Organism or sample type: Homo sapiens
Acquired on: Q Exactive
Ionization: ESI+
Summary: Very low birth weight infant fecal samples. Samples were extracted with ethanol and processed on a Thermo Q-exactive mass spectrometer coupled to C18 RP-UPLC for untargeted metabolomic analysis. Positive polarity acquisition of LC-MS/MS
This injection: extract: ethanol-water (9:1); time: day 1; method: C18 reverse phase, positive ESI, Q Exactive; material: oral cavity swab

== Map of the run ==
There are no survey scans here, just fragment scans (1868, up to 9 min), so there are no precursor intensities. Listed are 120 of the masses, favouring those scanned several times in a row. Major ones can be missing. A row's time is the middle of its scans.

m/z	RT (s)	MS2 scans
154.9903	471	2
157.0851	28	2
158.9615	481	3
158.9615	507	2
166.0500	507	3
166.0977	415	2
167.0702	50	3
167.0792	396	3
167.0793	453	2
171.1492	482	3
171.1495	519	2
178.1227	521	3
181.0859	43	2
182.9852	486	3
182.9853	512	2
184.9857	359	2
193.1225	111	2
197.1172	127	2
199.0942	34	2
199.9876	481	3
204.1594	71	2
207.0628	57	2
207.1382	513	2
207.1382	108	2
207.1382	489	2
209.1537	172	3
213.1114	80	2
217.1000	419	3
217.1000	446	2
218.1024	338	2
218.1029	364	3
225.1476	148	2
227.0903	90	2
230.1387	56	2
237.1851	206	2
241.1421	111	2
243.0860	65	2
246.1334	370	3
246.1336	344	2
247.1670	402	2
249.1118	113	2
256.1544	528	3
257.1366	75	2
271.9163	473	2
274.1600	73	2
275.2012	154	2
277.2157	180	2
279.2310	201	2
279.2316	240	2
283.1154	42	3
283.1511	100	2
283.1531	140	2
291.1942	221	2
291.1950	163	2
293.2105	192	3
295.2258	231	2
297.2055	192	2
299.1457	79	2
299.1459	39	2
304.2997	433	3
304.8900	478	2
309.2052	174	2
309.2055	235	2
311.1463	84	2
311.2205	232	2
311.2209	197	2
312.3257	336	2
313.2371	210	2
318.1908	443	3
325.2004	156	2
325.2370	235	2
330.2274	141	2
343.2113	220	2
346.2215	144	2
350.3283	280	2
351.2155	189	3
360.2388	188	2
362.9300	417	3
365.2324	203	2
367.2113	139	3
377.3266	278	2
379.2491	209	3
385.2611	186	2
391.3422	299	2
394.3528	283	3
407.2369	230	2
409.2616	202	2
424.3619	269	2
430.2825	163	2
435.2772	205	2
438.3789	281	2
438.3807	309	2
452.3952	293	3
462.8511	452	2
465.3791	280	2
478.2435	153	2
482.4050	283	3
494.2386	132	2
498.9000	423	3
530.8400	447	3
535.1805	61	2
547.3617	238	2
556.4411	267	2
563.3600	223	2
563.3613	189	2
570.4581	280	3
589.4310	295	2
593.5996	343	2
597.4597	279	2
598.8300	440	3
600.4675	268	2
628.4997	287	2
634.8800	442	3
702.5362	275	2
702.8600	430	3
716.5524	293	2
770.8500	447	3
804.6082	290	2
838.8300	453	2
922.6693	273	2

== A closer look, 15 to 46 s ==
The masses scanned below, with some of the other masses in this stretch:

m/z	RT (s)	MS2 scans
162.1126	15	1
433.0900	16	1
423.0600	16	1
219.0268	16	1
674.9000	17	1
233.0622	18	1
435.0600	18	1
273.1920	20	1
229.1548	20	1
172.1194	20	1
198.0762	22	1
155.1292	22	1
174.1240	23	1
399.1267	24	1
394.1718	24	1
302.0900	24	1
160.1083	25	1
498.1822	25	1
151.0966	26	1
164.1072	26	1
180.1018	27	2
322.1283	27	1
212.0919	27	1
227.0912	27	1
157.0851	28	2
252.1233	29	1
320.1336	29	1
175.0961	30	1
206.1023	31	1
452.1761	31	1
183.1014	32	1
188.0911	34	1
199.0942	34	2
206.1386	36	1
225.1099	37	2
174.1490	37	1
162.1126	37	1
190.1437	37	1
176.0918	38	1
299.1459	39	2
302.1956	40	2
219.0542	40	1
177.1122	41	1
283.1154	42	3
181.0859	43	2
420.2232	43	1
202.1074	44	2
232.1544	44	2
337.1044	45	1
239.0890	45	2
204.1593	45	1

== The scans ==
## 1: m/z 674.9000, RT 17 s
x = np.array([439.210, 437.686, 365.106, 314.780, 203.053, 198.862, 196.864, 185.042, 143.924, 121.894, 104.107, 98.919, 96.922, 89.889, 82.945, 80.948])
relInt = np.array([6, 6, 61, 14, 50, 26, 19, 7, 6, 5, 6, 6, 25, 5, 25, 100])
Reads as inorganic or metal-containing ion.

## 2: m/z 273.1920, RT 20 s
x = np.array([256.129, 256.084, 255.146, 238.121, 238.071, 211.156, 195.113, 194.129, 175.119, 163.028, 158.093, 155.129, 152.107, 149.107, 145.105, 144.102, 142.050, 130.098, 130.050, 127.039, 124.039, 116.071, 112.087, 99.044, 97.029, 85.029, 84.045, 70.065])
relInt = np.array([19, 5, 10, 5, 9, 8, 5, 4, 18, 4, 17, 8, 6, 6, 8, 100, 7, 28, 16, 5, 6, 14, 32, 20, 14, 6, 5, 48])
Tentative composition C12H25N4O3+.
Fragment ions:
m/z 211.156 C10H19N4O+ loss of C2H6O2
m/z 195.113 C10H15N2O2+
m/z 194.129 C10H16N3O+
m/z 175.119 C6H15N4O2+ loss of C6H10O
m/z 158.093 C6H12N3O2+
m/z 155.129 C7H15N4+
m/z 152.107 C9H14NO+
m/z 149.107 C9H13N2+
m/z 144.102 C7H14NO2+
m/z 142.050 C6H8NO3+
m/z 130.098 C5H12N3O+
m/z 130.050 C5H8NO3+
m/z 127.039 C6H7O3+
m/z 124.039 C6H6NO2+
m/z 116.071 C5H10NO2+
m/z 112.087 C5H10N3+
m/z 99.044 C5H7O2+
m/z 97.029 C5H5O2+
m/z 85.029 C4H5O2+
m/z 84.045 C4H6NO+
m/z 70.065 C4H8N+

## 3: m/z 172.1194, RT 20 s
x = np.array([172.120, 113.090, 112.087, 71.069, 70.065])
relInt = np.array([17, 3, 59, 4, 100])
Ion formula C6H14N5O+; adduct and structure open.
Fragment ions:
m/z 172.120 C6H14N5O+ precursor
m/z 112.087 C5H10N3+ loss of CH4N2O
m/z 70.065 C4H8N+

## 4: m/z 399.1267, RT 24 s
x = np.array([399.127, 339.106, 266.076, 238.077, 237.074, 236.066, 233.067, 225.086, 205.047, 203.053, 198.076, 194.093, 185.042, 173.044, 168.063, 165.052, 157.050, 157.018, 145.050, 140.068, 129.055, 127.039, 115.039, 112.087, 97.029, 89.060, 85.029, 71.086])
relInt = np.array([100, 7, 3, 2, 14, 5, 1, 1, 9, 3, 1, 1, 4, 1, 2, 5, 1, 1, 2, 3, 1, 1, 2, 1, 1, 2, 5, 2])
Ion C16H24NaO10+, likely [M+Na]+ of C16H24O10; structure open.
Fragment ions:
m/z 399.127 C16H24NaO10+ precursor
m/z 339.106 C14H20NaO8+ loss of C2H4O2
m/z 266.076 C11H15NaO6+•
m/z 237.074 C10H14NaO5+
m/z 236.066 C10H13NaO5+•
m/z 233.067 C9H13O7+
m/z 205.047 C9H10NaO4+
m/z 203.053 C6H12NaO6+
m/z 185.042 C6H10NaO5+
m/z 173.044 C7H9O5+
m/z 165.052 C7H10NaO3+
m/z 157.050 C7H9O4+
m/z 145.050 C6H9O4+
m/z 129.055 C6H9O3+
m/z 127.039 C6H7O3+
m/z 115.039 C5H7O3+
m/z 97.029 C5H5O2+
m/z 89.060 C4H9O2+
m/z 85.029 C4H5O2+
m/z 71.086 C5H11+

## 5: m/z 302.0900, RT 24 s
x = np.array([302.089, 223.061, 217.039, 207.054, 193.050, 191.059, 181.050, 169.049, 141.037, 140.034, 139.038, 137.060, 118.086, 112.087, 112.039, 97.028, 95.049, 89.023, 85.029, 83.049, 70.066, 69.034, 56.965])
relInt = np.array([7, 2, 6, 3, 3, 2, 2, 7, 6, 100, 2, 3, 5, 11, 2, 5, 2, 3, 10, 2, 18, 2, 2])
Small ions: 140.034 C6H6NO3+, 118.086 C5H12NO2+, 97.028 C5H5O2+, 85.029 C4H5O2+, 70.066 C4H8N+.

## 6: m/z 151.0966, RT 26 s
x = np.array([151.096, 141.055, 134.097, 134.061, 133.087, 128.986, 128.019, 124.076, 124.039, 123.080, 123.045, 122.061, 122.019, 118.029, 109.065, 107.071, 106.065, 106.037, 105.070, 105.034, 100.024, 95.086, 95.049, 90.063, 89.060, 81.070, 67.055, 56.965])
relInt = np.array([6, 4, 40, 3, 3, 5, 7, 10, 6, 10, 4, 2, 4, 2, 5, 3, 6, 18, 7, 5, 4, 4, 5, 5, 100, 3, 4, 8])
Ion C6H15O4+, likely [M+H]+ of C6H14O4; structure open. Class: Organooxygen compounds.
Fragment ions:
m/z 151.096 C6H15O4+ precursor
m/z 89.060 C4H9O2+ loss of C2H6O2
Ranked candidates for C6H14O4 [M+H]+:
Triethylene glycol, OCCOCCOCCO 0.49
not listed 0.51

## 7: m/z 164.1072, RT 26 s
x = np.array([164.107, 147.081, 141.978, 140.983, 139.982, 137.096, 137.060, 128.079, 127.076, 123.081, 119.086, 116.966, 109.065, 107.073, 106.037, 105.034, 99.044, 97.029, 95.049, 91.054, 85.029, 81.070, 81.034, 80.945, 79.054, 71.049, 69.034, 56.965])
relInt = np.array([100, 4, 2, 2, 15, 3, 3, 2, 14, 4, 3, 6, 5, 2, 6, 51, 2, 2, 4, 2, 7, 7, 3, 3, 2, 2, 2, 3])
Ion formula C10H14NO+; adduct and structure open.
Fragment ions:
m/z 164.107 C10H14NO+ precursor
m/z 147.081 C10H11O+ loss of NH3
m/z 137.096 C9H13O+ loss of HCN
m/z 119.086 C9H11+ loss of CH3NO
m/z 109.065 C7H9O+ loss of C3H5N
m/z 105.034 C7H5O+ loss of C3H9N
m/z 95.049 C6H7O+ loss of C4H7N
m/z 91.054 C7H7+ loss of C3H7NO
m/z 81.070 C6H9+ loss of C4H5NO
m/z 81.034 C5H5O+ loss of C5H9N

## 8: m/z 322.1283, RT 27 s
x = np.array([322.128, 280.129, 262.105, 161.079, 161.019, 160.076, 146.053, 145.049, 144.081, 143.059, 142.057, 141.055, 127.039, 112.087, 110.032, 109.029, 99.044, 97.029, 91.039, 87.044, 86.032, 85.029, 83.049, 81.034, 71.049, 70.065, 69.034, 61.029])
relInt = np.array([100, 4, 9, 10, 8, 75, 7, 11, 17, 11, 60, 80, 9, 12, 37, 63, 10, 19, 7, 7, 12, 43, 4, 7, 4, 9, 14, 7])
Ion C16H20NO6+, likely [M+H]+ of C16H19NO6; structure open.
Fragment ions:
m/z 322.128 C16H20NO6+ precursor
m/z 160.076 C10H10NO+
m/z 145.049 C6H9O4+
m/z 144.081 C10H10N+
m/z 141.055 C7H9O3+
m/z 127.039 C6H7O3+
m/z 109.029 C6H5O2+
m/z 99.044 C5H7O2+
m/z 97.029 C5H5O2+
m/z 91.039 C3H7O3+
m/z 87.044 C4H7O2+
m/z 85.029 C4H5O2+
m/z 83.049 C5H7O+
m/z 81.034 C5H5O+
m/z 71.049 C4H7O+
m/z 70.065 C4H8N+
m/z 69.034 C4H5O+
m/z 61.029 C2H5O2+

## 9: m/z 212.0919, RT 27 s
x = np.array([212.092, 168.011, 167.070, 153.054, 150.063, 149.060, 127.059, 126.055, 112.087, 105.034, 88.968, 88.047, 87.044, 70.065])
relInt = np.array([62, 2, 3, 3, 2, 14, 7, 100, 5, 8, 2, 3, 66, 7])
Ion formula C10H14NO4+; adduct and structure open. Class: Pyridines and derivatives.
Fragment ions:
m/z 212.092 C10H14NO4+ precursor
m/z 149.060 C9H9O2+ loss of CH5NO2
m/z 126.055 C6H8NO2+ loss of C4H6O2
m/z 105.034 C7H5O+
m/z 87.044 C4H7O2+
m/z 70.065 C4H8N+
Ranked candidates for C10H13NO4 [M+H]+:
4-(3-hydroxy-2-methyl-4-oxo-1-pyridinyl)butanoic acid, Cc1c(O)c(=O)ccn1CCCC(=O)O 0.27
not listed 0.73

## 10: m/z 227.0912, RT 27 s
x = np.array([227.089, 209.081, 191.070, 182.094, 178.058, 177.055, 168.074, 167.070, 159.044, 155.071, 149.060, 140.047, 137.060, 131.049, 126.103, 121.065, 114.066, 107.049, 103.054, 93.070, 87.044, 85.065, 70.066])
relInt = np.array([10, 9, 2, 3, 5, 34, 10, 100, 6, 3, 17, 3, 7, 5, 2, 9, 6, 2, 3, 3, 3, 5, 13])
The ion is best explained as C11H15O5+.
Fragment ions:
m/z 209.081 C11H13O4+ loss of H2O
m/z 177.055 C10H9O3+
m/z 167.070 C9H11O3+ loss of C2H4O2
m/z 159.044 C10H7O2+
m/z 149.060 C9H9O2+ loss of C2H6O3
m/z 137.060 C8H9O2+ loss of C3H6O3
m/z 131.049 C9H7O+
m/z 121.065 C8H9O+
m/z 85.065 C5H9O+

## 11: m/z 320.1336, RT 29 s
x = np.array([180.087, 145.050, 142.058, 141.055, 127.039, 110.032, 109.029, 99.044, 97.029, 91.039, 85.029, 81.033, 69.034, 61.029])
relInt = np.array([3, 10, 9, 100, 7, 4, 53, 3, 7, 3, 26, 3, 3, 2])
Ion formula C13H22NO8+; adduct and structure open. Class: Organooxygen compounds.
Fragment ions:
m/z 145.050 C6H9O4+
m/z 141.055 C7H9O3+
m/z 127.039 C6H7O3+
m/z 109.029 C6H5O2+
m/z 97.029 C5H5O2+
m/z 85.029 C4H5O2+

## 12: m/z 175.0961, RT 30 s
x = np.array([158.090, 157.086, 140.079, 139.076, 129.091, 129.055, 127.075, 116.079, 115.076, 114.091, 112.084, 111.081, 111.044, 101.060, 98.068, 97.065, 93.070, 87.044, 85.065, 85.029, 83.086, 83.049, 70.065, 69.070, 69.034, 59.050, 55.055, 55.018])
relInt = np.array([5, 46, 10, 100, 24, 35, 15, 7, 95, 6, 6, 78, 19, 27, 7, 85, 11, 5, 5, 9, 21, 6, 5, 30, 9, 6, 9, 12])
Ion C8H15O4+, likely [M+H]+ of C8H14O4; structure open.
Fragment ions:
m/z 157.086 C8H13O3+ loss of H2O
m/z 139.076 C8H11O2+ loss of 2 H2O
m/z 129.091 C7H13O2+ loss of CH2O2
m/z 129.055 C6H9O3+ loss of C2H6O
m/z 127.075 C7H11O2+ loss of CH4O2
m/z 115.076 C6H11O2+ loss of C2H4O2
m/z 111.081 C7H11O+ loss of CH2O2 + H2O
m/z 111.044 C6H7O2+
m/z 101.060 C5H9O2+ loss of C3H6O2
m/z 97.065 C6H9O+ loss of C2H6O3
m/z 93.070 C7H9+
m/z 87.044 C4H7O2+ loss of C4H8O2
m/z 85.065 C5H9O+ loss of C3H6O3
m/z 85.029 C4H5O2+ loss of C4H10O2
m/z 83.086 C6H11+ loss of C2H4O4
m/z 83.049 C5H7O+ loss of C3H8O3
m/z 69.070 C5H9+
m/z 69.034 C4H5O+
m/z 59.050 C3H7O+
m/z 55.055 C4H7+
m/z 55.018 C3H3O+

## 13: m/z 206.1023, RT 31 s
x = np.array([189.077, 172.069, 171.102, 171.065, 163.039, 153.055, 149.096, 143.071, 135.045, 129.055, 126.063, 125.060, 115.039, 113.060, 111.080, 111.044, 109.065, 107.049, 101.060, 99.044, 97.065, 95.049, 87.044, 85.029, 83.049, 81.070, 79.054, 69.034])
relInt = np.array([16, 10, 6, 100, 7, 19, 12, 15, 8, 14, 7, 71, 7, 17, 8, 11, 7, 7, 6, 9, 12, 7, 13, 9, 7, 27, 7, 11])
Ion C8H16NO5+, likely [M+NH4]+ of C8H12O5; structure open.
Fragment ions:
m/z 189.077 C8H13O5+ loss of NH3
m/z 171.065 C8H11O4+ loss of H2O + NH3
m/z 153.055 C8H9O3+ loss of 2 H2O + NH3
m/z 143.071 C7H11O3+ loss of CH5NO2
m/z 135.045 C8H7O2+
m/z 129.055 C6H9O3+ loss of C2H7NO2
m/z 125.060 C7H9O2+
m/z 115.039 C5H7O3+ loss of C3H9NO2
m/z 113.060 C6H9O2+ loss of C2H7NO3
m/z 111.080 C7H11O+ loss of CH5NO4
m/z 111.044 C6H7O2+
m/z 109.065 C7H9O+
m/z 107.049 C7H7O+
m/z 101.060 C5H9O2+
m/z 99.044 C5H7O2+
m/z 97.065 C6H9O+
m/z 95.049 C6H7O+
m/z 87.044 C4H7O2+
m/z 85.029 C4H5O2+
m/z 83.049 C5H7O+
m/z 81.070 C6H9+
m/z 79.054 C6H7+
m/z 69.034 C4H5O+

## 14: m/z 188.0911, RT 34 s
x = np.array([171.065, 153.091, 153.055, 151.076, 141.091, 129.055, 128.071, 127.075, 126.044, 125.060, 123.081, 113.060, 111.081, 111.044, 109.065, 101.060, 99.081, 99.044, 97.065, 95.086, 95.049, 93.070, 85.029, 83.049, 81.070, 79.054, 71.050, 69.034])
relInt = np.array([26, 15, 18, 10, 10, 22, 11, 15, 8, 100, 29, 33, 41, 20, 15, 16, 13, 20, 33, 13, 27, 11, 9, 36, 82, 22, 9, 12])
Ion formula C8H14NO4+; adduct and structure open.
Fragment ions:
m/z 171.065 C8H11O4+ loss of NH3
m/z 153.055 C8H9O3+ loss of H2O + NH3
m/z 129.055 C6H9O3+ loss of C2H5NO
m/z 128.071 C6H10NO2+ loss of C2H4O2
m/z 127.075 C7H11O2+ loss of CH3NO2
m/z 125.060 C7H9O2+ loss of CH5NO2
m/z 113.060 C6H9O2+ loss of C2H5NO2
m/z 111.081 C7H11O+ loss of CH3NO3
m/z 111.044 C6H7O2+ loss of C2H7NO2
m/z 109.065 C7H9O+ loss of CH5NO3
m/z 101.060 C5H9O2+ loss of C3H5NO2
m/z 99.081 C6H11O+ loss of C2H3NO3
m/z 99.044 C5H7O2+ loss of C3H7NO2
m/z 97.065 C6H9O+ loss of C2H5NO3
m/z 95.086 C7H11+ loss of CH3NO4
m/z 95.049 C6H7O+ loss of C2H7NO3
m/z 93.070 C7H9+ loss of CH5NO4
m/z 85.029 C4H5O2+
m/z 83.049 C5H7O+
m/z 81.070 C6H9+
m/z 79.054 C6H7+
m/z 71.050 C4H7O+
m/z 69.034 C4H5O+

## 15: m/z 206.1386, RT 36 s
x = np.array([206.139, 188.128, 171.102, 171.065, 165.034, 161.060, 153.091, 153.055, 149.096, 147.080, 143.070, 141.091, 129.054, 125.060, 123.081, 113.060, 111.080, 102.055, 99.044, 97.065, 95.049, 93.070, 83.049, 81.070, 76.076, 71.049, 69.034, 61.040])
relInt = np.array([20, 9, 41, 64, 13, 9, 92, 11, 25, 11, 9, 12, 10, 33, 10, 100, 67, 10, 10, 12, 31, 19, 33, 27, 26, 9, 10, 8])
Tentative composition C9H20NO4+.
Fragment ions:
m/z 206.139 C9H20NO4+ precursor
m/z 188.128 C9H18NO3+ loss of H2O
m/z 171.102 C9H15O3+ loss of H2O + NH3
m/z 153.091 C9H13O2+ loss of 2 H2O + NH3
m/z 143.070 C7H11O3+
m/z 141.091 C8H13O2+
m/z 129.054 C6H9O3+
m/z 125.060 C7H9O2+
m/z 113.060 C6H9O2+
m/z 111.080 C7H11O+
m/z 99.044 C5H7O2+
m/z 97.065 C6H9O+
m/z 95.049 C6H7O+
m/z 93.070 C7H9+
m/z 83.049 C5H7O+
m/z 81.070 C6H9+
m/z 71.049 C4H7O+
m/z 69.034 C4H5O+

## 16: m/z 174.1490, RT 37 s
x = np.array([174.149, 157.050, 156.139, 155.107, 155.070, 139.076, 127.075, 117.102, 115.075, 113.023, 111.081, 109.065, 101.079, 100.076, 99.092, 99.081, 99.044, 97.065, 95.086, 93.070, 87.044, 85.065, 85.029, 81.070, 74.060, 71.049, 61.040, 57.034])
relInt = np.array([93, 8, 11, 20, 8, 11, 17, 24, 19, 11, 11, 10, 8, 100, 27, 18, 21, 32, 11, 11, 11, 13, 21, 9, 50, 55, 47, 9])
Ion formula C9H20NO2+; adduct and structure open.
Fragment ions:
m/z 174.149 C9H20NO2+ precursor
m/z 156.139 C9H18NO+ loss of H2O
m/z 115.075 C6H11O2+ loss of C3H9N
m/z 111.081 C7H11O+
m/z 99.081 C6H11O+ loss of C3H9NO
m/z 97.065 C6H9O+
m/z 95.086 C7H11+
m/z 93.070 C7H9+
m/z 87.044 C4H7O2+ loss of C5H13N
m/z 85.065 C5H9O+ loss of C4H11NO
m/z 85.029 C4H5O2+
m/z 81.070 C6H9+
m/z 71.049 C4H7O+
m/z 57.034 C3H5O+

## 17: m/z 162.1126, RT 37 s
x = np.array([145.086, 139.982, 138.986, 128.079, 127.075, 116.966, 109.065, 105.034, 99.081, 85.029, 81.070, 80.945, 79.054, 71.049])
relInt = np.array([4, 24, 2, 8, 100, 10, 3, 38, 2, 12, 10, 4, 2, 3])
Ion C7H16NO3+, likely [M+NH4]+ of C7H12O3; structure open.
Fragment ions:
m/z 145.086 C7H13O3+ loss of NH3
m/z 127.075 C7H11O2+ loss of H2O + NH3
m/z 85.029 C4H5O2+
m/z 81.070 C6H9+

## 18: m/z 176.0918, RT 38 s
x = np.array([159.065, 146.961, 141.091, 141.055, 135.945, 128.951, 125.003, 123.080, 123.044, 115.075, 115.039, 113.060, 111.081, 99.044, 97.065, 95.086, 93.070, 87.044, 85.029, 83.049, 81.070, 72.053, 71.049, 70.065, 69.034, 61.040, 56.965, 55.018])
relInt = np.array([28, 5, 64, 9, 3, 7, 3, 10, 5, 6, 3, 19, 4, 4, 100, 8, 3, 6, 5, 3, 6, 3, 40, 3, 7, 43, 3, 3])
Ion formula C7H14NO4+; adduct and structure open.
Fragment ions:
m/z 159.065 C7H11O4+ loss of NH3
m/z 141.055 C7H9O3+ loss of H2O + NH3
m/z 123.044 C7H7O2+ loss of 2 H2O + NH3
m/z 115.075 C6H11O2+ loss of CH3NO2
m/z 113.060 C6H9O2+ loss of CH5NO2
m/z 97.065 C6H9O+ loss of CH5NO3
m/z 87.044 C4H7O2+ loss of C3H7NO2
m/z 85.029 C4H5O2+ loss of C3H9NO2
m/z 81.070 C6H9+ loss of CH5NO4
m/z 71.049 C4H7O+
m/z 69.034 C4H5O+

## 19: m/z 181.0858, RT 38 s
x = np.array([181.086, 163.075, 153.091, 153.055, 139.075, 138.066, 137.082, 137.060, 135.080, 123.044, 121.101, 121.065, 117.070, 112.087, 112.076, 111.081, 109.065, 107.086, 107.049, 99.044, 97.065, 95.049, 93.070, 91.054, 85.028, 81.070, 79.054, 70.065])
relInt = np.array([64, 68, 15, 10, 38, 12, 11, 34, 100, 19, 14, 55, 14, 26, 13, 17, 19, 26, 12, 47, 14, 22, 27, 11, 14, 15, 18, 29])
Formula only (level 4): ion C10H13O3+; adduct uncertain.
Fragment ions:
m/z 181.086 C10H13O3+ precursor
m/z 163.075 C10H11O2+ loss of H2O
m/z 153.091 C9H13O2+ loss of CO
m/z 153.055 C8H9O3+ loss of C2H4
m/z 139.075 C8H11O2+ loss of C2H2O
m/z 137.060 C8H9O2+ loss of C2H4O
m/z 135.080 C9H11O+ loss of CH2O2
m/z 123.044 C7H7O2+ loss of C3H6O
m/z 121.065 C8H9O+ loss of C2H4O2
m/z 117.070 C9H9+ loss of CH2O2 + H2O
m/z 111.081 C7H11O+ loss of C3H2O2
m/z 109.065 C7H9O+ loss of C3H4O2
m/z 107.086 C8H11+ loss of C2H2O3
m/z 107.049 C7H7O+ loss of C3H6O2
m/z 99.044 C5H7O2+ loss of C5H6O
m/z 97.065 C6H9O+ loss of C4H4O2
m/z 95.049 C6H7O+ loss of C4H6O2
m/z 93.070 C7H9+ loss of C3H4O3
m/z 91.054 C7H7+ loss of C3H6O3
m/z 85.028 C4H5O2+ loss of C6H8O
m/z 81.070 C6H9+
m/z 79.054 C6H7+

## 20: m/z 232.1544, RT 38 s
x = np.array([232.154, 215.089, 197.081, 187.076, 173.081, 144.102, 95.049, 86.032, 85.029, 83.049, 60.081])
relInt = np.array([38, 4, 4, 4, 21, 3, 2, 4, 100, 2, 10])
CAR 4:0, C11H21NO4, [M+H]+ (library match). The spectrum gives chain length, not branching or attachment site. Belongs to acylcarnitine.
Fragment ions:
m/z 232.154 C11H22NO4+ precursor
m/z 173.081 C8H13O4+ loss of C3H9N
m/z 144.102 C7H14NO2+ loss of C4H8O2
m/z 85.029 C4H5O2+
m/z 60.081 C3H10N+

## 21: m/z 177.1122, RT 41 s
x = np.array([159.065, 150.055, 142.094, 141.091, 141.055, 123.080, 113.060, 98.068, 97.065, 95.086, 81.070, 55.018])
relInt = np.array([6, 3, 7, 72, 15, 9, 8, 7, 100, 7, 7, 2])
Ion C8H17O4+, likely [M+H]+ of C8H16O4; structure open.
Fragment ions:
m/z 141.091 C8H13O2+ loss of 2 H2O
m/z 113.060 C6H9O2+
m/z 97.065 C6H9O+
m/z 95.086 C7H11+
m/z 81.070 C6H9+
Ranked candidates for C8H16O4 [M+H]+:
CC(O)C1(O)CCC(O)OC1C (in silico) 0.08
2,3-Dihydropyrenophorolic acid, CC(O)CCC(O)CCC(=O)O 0.04
not listed 0.88

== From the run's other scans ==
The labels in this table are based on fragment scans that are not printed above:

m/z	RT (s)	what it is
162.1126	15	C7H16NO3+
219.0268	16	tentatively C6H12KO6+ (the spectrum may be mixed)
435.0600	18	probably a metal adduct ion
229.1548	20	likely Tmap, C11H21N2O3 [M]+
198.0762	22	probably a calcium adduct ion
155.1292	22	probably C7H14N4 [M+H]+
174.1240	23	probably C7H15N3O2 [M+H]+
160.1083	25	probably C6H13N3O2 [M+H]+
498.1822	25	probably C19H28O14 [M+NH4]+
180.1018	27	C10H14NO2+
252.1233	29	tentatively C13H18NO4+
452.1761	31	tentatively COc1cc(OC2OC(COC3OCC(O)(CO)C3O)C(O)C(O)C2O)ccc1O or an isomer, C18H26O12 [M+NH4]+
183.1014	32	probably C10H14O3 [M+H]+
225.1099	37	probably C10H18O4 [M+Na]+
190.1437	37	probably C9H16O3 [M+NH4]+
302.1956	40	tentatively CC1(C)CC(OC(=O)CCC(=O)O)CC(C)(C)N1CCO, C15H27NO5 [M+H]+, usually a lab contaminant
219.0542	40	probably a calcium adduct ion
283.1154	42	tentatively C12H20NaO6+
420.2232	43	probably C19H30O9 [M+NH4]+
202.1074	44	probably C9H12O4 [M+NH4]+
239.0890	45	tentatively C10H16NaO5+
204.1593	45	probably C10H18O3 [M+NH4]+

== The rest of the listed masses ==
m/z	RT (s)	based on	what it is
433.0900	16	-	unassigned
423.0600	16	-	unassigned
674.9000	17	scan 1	probably an inorganic or metal-containing ion
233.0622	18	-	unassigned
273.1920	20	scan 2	tentatively C12H25N4O3+
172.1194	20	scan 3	C6H14N5O+
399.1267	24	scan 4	probably C16H24O10 [M+Na]+
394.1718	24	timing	probably [M+NH4]+ of the molecule that gives 399.1267 (C16H24O10)
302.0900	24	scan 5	unassigned
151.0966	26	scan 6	probably C6H14O4 [M+H]+
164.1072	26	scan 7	C10H14NO+
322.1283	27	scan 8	probably C16H19NO6 [M+H]+
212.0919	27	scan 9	C10H14NO4+
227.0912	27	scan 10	C11H15O5+
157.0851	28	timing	probably [M+H-H2O]+ of the molecule that gives 175.0961 (C8H14O4)
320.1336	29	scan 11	C13H22NO8+
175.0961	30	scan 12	probably C8H14O4 [M+H]+
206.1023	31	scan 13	probably C8H12O5 [M+NH4]+
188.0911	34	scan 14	C8H14NO4+
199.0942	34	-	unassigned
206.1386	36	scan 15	tentatively C9H20NO4+
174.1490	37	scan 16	C9H20NO2+
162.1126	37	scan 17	probably C7H12O3 [M+NH4]+
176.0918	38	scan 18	C7H14NO4+
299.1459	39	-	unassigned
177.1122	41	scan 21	probably C8H16O4 [M+H]+
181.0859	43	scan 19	C10H13O3+
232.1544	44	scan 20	putatively CAR 4:0, C11H21NO4 [M+H]+
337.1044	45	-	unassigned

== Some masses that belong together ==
- At 24 s, 2 masses probably come from one molecule, C16H24O10: 399.1267 [M+Na]+ and 394.1718 [M+NH4]+.
- At 30 s, 2 masses probably come from one molecule, C8H14O4: 175.0961 [M+H]+ and 157.0851 [M+H-H2O]+.